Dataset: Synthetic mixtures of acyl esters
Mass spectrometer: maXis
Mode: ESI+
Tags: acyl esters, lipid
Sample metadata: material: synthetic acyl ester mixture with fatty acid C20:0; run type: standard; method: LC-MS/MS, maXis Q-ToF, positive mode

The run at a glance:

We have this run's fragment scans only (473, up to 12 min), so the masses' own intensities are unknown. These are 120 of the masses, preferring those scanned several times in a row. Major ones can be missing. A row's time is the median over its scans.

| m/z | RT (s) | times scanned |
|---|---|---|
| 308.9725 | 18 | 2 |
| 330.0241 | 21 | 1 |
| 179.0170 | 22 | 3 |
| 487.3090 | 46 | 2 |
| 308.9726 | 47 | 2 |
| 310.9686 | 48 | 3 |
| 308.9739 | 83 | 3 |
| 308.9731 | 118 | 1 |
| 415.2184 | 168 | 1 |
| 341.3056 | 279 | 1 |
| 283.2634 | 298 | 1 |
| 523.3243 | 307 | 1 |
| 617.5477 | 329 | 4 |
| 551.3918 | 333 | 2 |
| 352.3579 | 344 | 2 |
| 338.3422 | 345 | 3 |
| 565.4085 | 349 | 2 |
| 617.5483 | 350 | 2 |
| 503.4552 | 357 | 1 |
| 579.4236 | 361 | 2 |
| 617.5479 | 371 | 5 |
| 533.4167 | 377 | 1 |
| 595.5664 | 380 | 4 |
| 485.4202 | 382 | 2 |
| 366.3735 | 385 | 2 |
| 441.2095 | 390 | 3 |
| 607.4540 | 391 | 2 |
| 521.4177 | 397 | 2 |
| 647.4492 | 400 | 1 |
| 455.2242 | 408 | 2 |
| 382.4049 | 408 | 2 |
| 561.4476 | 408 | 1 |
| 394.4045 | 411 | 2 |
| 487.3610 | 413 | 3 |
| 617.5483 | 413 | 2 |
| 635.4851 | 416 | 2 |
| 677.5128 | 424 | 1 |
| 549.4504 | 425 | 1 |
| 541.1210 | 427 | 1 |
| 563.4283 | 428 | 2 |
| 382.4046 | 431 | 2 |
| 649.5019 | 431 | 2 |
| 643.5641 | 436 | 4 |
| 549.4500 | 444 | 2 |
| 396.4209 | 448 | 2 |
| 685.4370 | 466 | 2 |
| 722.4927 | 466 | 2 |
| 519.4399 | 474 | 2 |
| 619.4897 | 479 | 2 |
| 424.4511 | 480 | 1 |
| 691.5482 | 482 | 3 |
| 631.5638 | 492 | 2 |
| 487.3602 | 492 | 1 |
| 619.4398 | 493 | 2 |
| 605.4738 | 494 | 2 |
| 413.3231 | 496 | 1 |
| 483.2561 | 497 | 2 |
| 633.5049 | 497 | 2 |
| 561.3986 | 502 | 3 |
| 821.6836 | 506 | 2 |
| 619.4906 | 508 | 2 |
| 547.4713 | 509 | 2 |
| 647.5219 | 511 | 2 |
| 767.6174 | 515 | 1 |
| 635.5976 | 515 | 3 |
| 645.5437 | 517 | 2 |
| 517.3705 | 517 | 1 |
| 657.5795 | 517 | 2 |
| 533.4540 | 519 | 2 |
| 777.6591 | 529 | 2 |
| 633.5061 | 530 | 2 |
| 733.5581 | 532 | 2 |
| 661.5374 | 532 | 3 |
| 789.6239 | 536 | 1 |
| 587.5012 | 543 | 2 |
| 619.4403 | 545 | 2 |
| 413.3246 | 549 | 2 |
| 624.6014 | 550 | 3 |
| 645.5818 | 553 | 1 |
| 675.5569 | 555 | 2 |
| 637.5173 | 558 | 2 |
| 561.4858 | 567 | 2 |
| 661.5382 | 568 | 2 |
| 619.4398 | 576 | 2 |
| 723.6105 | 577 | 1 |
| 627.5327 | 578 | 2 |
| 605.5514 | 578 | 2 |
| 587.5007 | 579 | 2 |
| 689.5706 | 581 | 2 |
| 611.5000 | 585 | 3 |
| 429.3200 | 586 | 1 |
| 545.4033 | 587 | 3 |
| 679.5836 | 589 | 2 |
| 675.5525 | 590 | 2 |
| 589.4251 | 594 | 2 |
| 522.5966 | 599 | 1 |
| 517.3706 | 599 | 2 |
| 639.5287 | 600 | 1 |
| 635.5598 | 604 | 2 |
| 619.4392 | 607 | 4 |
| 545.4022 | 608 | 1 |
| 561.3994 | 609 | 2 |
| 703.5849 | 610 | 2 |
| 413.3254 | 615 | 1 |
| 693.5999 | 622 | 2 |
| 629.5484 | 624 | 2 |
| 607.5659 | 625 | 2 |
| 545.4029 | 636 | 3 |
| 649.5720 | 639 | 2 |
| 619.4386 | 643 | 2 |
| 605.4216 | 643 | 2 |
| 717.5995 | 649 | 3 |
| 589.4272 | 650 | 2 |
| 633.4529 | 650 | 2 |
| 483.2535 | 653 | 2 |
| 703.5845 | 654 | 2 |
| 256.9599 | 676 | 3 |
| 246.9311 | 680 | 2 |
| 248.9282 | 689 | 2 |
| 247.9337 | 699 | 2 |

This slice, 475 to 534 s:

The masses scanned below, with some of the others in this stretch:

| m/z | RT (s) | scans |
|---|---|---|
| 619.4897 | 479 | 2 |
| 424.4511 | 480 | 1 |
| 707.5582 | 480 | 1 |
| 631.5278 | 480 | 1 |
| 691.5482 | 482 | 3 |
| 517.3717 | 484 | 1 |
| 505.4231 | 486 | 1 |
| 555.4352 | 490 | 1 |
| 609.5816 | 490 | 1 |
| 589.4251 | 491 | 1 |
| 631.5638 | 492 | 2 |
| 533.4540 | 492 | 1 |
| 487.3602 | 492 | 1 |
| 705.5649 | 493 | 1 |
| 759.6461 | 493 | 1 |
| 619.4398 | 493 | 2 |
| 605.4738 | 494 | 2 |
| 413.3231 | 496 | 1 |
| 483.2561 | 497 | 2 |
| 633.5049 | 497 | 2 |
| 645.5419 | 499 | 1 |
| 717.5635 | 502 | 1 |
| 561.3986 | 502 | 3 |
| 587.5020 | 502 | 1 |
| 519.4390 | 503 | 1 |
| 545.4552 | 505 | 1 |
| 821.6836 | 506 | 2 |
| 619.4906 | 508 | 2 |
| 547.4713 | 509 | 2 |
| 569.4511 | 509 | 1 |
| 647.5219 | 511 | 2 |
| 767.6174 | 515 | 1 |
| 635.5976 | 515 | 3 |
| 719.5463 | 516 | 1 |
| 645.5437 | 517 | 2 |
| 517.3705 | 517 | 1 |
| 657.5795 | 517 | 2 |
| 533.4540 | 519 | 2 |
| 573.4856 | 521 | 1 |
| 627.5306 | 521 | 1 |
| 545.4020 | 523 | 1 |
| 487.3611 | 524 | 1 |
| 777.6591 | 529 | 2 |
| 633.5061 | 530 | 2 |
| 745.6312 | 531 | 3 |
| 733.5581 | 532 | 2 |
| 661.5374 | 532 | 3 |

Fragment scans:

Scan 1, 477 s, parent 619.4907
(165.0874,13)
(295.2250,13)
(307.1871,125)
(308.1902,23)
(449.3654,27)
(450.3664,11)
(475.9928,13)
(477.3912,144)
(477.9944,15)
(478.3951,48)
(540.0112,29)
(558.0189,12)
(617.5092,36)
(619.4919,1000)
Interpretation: Best ion formula, uncertain: C36H68NaO6+. A better scan would help confirm this. Confidence 0.73.
Peak assignments: 619.4919 precursor | 307.1871 C16H28NaO4+ | 165.0874 C8H14NaO2+

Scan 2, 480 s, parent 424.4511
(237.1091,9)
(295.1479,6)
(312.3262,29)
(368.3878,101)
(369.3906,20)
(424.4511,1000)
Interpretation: Ion formula C28H58NO+; adduct and structure open. Confidence 1.00. Class: Fatty Acyls.
Peak assignments: 424.4511 precursor | 368.3878 C24H50NO+ (C4H8 lost) | 312.3262 C20H42NO+

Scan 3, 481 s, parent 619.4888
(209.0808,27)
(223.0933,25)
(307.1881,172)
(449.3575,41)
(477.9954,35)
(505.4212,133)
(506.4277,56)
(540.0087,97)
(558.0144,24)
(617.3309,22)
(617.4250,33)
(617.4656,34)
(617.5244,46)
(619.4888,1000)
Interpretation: Best ion formula, uncertain: C36H68NaO6+. A better scan would help confirm this. Confidence 0.58.
Peak assignments: 619.4888 precursor | 505.4212 C30H58NaO4+ | 449.3575 C26H50NaO4+ | 307.1881 C16H28NaO4+ | 223.0933 C10H16NaO4+ | 209.0808 C11H13O4+

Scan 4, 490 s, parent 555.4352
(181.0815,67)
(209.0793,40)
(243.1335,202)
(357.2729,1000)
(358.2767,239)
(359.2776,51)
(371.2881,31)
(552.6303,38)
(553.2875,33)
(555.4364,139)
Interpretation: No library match. Candidate ion formulas, none certain: C31H59N2O6+ 0.08.

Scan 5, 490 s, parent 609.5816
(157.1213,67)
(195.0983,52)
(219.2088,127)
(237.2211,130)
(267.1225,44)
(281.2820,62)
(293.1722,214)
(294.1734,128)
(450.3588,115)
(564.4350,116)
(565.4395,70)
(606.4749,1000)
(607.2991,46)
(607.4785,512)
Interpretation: Best ion formula, uncertain: C39H77O4+. Much of the strong signal is not assigned to this ion.

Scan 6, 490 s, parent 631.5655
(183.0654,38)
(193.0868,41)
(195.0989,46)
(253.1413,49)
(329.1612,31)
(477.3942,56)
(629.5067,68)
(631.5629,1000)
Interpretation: Best ion formula, uncertain: C39H76NaO4+. Another ion of the same compound would help confirm this.

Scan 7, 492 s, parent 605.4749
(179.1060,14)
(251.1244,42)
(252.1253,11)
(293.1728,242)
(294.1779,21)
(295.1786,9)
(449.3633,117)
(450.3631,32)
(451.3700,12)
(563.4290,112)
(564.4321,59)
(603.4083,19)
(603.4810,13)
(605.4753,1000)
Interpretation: Best ion formula, uncertain: C35H66NaO6+. Confidence 0.59.
Peak assignments: 605.4753 precursor | 563.4290 C32H60NaO6+ (C3H6 lost) | 449.3633 C28H49O4+ | 293.1728 C15H26NaO4+ | 251.1244 C12H20NaO4+ | 179.1060 C11H15O2+

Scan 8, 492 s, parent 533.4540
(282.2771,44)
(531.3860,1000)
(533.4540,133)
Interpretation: Best ion formula, uncertain: C32H62NaO4+. A better scan would help confirm this. Much of the strong signal is not assigned to this ion.

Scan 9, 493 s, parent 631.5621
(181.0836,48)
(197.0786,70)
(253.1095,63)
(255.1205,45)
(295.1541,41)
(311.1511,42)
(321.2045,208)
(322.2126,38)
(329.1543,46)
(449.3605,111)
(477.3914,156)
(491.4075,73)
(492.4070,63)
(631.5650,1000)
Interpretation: Best ion formula, uncertain: C39H76NaO4+. Another ion of the same compound would help confirm this.

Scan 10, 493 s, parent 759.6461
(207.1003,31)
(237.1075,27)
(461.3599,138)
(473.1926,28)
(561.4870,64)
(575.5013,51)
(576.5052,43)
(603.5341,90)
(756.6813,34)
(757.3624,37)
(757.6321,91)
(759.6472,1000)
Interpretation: Best ion formula, uncertain: C46H88NaO6+.
Peak assignments: 759.6472 precursor | 461.3599 C27H50NaO4+ | 207.1003 C12H15O3+

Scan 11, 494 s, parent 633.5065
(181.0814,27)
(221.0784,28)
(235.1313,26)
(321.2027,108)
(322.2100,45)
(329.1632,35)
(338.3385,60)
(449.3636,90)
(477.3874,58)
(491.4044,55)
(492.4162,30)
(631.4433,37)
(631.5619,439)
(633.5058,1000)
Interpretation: Best ion formula, uncertain: C37H70NaO6+. A better scan would help confirm this.

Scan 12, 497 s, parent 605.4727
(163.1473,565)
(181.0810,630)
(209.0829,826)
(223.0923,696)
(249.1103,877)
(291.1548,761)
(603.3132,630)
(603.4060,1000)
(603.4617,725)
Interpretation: Best ion formula, uncertain: C35H66NaO6+. A better scan would help confirm this.

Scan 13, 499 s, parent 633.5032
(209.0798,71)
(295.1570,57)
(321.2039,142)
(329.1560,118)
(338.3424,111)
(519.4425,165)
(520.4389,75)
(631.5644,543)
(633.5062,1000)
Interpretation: Best ion formula, uncertain: C37H70NaO6+. A better scan would help confirm this.

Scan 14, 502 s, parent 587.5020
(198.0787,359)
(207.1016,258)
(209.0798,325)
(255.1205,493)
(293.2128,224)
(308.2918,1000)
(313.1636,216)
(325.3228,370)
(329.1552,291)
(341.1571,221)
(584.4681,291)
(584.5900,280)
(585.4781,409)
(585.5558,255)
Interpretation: Best ion formula, uncertain: C36H68NaO4+. Another ion of the same compound would help confirm this. Much of the strong signal is not assigned to this ion.

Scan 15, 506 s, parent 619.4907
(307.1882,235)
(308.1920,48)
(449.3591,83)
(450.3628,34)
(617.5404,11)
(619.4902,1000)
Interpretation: Likely formula C36H68O6 ([M+Na]+, ion C36H68NaO6+). A better scan would help confirm this. Confidence 0.77.
Peak assignments: 619.4902 precursor | 449.3591 C26H50NaO4+ | 307.1882 C16H28NaO4+

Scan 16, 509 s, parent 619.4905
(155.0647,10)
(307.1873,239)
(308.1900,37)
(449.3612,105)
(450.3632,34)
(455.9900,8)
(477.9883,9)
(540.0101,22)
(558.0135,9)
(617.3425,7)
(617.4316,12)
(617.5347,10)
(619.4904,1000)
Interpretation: Likely formula C36H68O6 ([M+Na]+, ion C36H68NaO6+). A better scan would help confirm this. Confidence 0.78.
Peak assignments: 619.4904 precursor | 307.1873 C16H28NaO4+

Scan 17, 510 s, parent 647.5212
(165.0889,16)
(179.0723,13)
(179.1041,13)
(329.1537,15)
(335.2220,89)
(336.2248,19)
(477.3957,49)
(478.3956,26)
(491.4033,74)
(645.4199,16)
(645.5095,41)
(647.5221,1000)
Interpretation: Best ion formula, uncertain: C38H72NaO6+. A better scan would help confirm this.

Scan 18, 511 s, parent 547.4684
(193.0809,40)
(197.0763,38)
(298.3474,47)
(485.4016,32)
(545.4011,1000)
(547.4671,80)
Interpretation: Best ion formula, uncertain: C33H64NaO4+. Another ion of the same compound would help confirm this. Much of the strong signal is not assigned to this ion.

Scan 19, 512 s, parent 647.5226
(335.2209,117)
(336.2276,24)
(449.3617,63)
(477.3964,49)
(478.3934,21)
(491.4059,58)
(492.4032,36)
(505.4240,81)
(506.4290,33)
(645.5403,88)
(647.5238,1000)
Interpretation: Best ion formula, uncertain: C38H72NaO6+.
Peak assignments: 647.5238 precursor | 491.4059 C29H56NaO4+ | 449.3617 C28H49O4+ | 335.2209 C20H31O4+

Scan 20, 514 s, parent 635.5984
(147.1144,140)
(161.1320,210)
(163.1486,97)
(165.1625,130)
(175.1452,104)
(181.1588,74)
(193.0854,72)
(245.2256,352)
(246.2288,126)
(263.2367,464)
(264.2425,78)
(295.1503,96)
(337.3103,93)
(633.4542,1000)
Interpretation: Ion formula C41H79O4+; adduct and structure open.

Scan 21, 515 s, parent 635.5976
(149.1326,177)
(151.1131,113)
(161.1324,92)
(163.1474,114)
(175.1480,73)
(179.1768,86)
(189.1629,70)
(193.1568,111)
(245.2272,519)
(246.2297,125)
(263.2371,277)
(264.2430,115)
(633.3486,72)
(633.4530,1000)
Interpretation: Ion formula C41H79O4+; adduct and structure open.

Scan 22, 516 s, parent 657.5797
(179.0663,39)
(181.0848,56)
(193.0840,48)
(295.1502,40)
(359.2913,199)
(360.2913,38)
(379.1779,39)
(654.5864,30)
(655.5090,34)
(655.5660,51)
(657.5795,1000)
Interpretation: [M+Na]+ of C41H78O4; a weak lead is 9-[(Z)-icos-11-enoyl]oxyhenicosanoic acid, CCCCCCCCC=CCCCCCCCCCC(=O)OC(CCCCCCCCCCCC)CCCCCCCC(=O)O or something close to it. Confidence 0.51. Class: Fatty Acyls. Another ion of the same compound would help confirm this.
Peak assignments: 657.5795 precursor | 359.2913 C22H40NaO2+ | 193.0840 C9H14NaO3+ | 181.0848 C10H13O3+

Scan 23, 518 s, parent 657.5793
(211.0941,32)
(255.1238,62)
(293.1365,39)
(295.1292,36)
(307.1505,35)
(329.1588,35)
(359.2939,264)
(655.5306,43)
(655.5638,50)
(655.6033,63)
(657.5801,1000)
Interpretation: Ion formula C41H78NaO4+; adduct and structure open. Another ion of the same compound would help confirm this.

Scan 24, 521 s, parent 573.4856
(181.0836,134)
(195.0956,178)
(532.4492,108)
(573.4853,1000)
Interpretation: Best ion formula, uncertain: C35H66NaO4+. A better scan would help confirm this.

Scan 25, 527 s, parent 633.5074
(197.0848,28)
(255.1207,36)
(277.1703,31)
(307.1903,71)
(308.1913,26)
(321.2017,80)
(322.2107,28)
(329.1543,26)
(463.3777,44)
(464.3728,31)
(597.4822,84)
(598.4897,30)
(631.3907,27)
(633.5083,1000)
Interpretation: Best ion formula, uncertain: C37H70NaO6+. A better scan would help confirm this. Confidence 0.70.
Peak assignments: 633.5083 precursor | 463.3777 C29H51O4+ | 321.2017 C17H30NaO4+ | 307.1903 C18H27O4+ | 255.1207 C11H20NaO5+

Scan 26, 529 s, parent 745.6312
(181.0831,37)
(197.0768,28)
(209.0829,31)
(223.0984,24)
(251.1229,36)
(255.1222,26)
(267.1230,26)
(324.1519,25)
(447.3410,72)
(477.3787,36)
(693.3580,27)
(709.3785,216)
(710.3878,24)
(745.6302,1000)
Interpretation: Best ion formula, uncertain: C45H86NaO6+. A better scan would help confirm this.

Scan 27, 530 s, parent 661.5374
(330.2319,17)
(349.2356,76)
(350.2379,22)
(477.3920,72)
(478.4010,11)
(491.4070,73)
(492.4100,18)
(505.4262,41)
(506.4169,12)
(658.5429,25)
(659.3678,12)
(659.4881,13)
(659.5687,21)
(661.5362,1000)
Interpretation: Best ion formula, uncertain: C39H74NaO6+.
Peak assignments: 661.5362 precursor | 505.4262 C32H57O4+ | 478.4010 C30H54O4+•

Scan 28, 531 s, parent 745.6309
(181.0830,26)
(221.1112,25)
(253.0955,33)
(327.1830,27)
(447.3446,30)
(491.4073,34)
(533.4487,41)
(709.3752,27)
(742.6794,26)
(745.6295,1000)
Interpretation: Best ion formula, uncertain: C45H86NaO6+. A better scan would help confirm this.

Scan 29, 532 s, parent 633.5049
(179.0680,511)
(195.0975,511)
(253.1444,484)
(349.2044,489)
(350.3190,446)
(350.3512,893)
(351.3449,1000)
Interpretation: Best ion formula, uncertain: C37H70NaO6+. A better scan would help confirm this.

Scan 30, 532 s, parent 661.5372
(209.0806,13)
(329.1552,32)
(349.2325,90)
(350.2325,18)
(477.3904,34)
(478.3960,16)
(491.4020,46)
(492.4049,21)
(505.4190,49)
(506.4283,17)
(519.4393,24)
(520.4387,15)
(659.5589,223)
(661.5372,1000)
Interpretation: Ion formula C39H74NaO6+; adduct and structure open. A better scan would help confirm this.

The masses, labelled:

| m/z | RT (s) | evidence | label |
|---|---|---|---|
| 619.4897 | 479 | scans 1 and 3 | tentatively C36H68NaO6+ |
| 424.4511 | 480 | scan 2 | C28H58NO+ |
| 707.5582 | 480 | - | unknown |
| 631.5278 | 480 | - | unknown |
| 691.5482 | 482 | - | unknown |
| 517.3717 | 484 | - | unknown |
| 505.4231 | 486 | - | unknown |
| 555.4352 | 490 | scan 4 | unknown |
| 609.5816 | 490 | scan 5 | tentatively C39H77O4+ (the spectrum may be mixed) |
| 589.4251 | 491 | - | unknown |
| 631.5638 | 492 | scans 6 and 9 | tentatively C39H76NaO4+ |
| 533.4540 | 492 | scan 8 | tentatively C32H62NaO4+ (the spectrum may be mixed) |
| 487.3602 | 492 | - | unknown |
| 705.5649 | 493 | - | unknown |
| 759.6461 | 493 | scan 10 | tentatively C46H88NaO6+ |
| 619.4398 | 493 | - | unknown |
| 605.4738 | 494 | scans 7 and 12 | tentatively C35H66NaO6+ |
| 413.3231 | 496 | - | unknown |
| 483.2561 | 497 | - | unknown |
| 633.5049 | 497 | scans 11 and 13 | tentatively C37H70NaO6+ |
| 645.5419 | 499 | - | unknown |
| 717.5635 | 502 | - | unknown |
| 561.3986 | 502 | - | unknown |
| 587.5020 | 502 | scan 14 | tentatively C36H68NaO4+ (the spectrum may be mixed) |
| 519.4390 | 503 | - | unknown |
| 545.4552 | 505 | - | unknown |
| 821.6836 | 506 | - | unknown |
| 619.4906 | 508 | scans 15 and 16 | probably C36H68O6 [M+Na]+ |
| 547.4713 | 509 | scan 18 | tentatively C33H64NaO4+ (the spectrum may be mixed) |
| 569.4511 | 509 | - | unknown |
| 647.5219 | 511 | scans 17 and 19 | tentatively C38H72NaO6+ |
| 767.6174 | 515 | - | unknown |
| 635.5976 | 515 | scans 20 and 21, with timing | probably [M+H]+ of the molecule that gives 657.5795 (tentatively 9-[(Z)-icos-11-enoyl]oxyhenicosanoic acid or an isomer) |
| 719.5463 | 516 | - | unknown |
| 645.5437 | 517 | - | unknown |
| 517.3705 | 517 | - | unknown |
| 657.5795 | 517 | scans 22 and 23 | tentatively 9-[(Z)-icos-11-enoyl]oxyhenicosanoic acid or an isomer, C41H78O4 [M+Na]+ |
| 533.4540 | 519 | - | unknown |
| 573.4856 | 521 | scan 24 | tentatively C35H66NaO4+ |
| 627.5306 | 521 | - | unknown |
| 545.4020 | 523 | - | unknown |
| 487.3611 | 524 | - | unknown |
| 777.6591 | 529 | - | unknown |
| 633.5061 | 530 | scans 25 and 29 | tentatively C37H70NaO6+ |
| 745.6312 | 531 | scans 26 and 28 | tentatively C45H86NaO6+ |
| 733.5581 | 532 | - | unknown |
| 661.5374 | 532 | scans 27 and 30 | tentatively C39H74NaO6+ |

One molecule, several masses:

- At 517 s, 2 masses probably come from one molecule, tentatively 9-[(Z)-icos-11-enoyl]oxyhenicosanoic acid or an isomer (C41H78O4): 657.5795 [M+Na]+ and 635.5976 [M+H]+.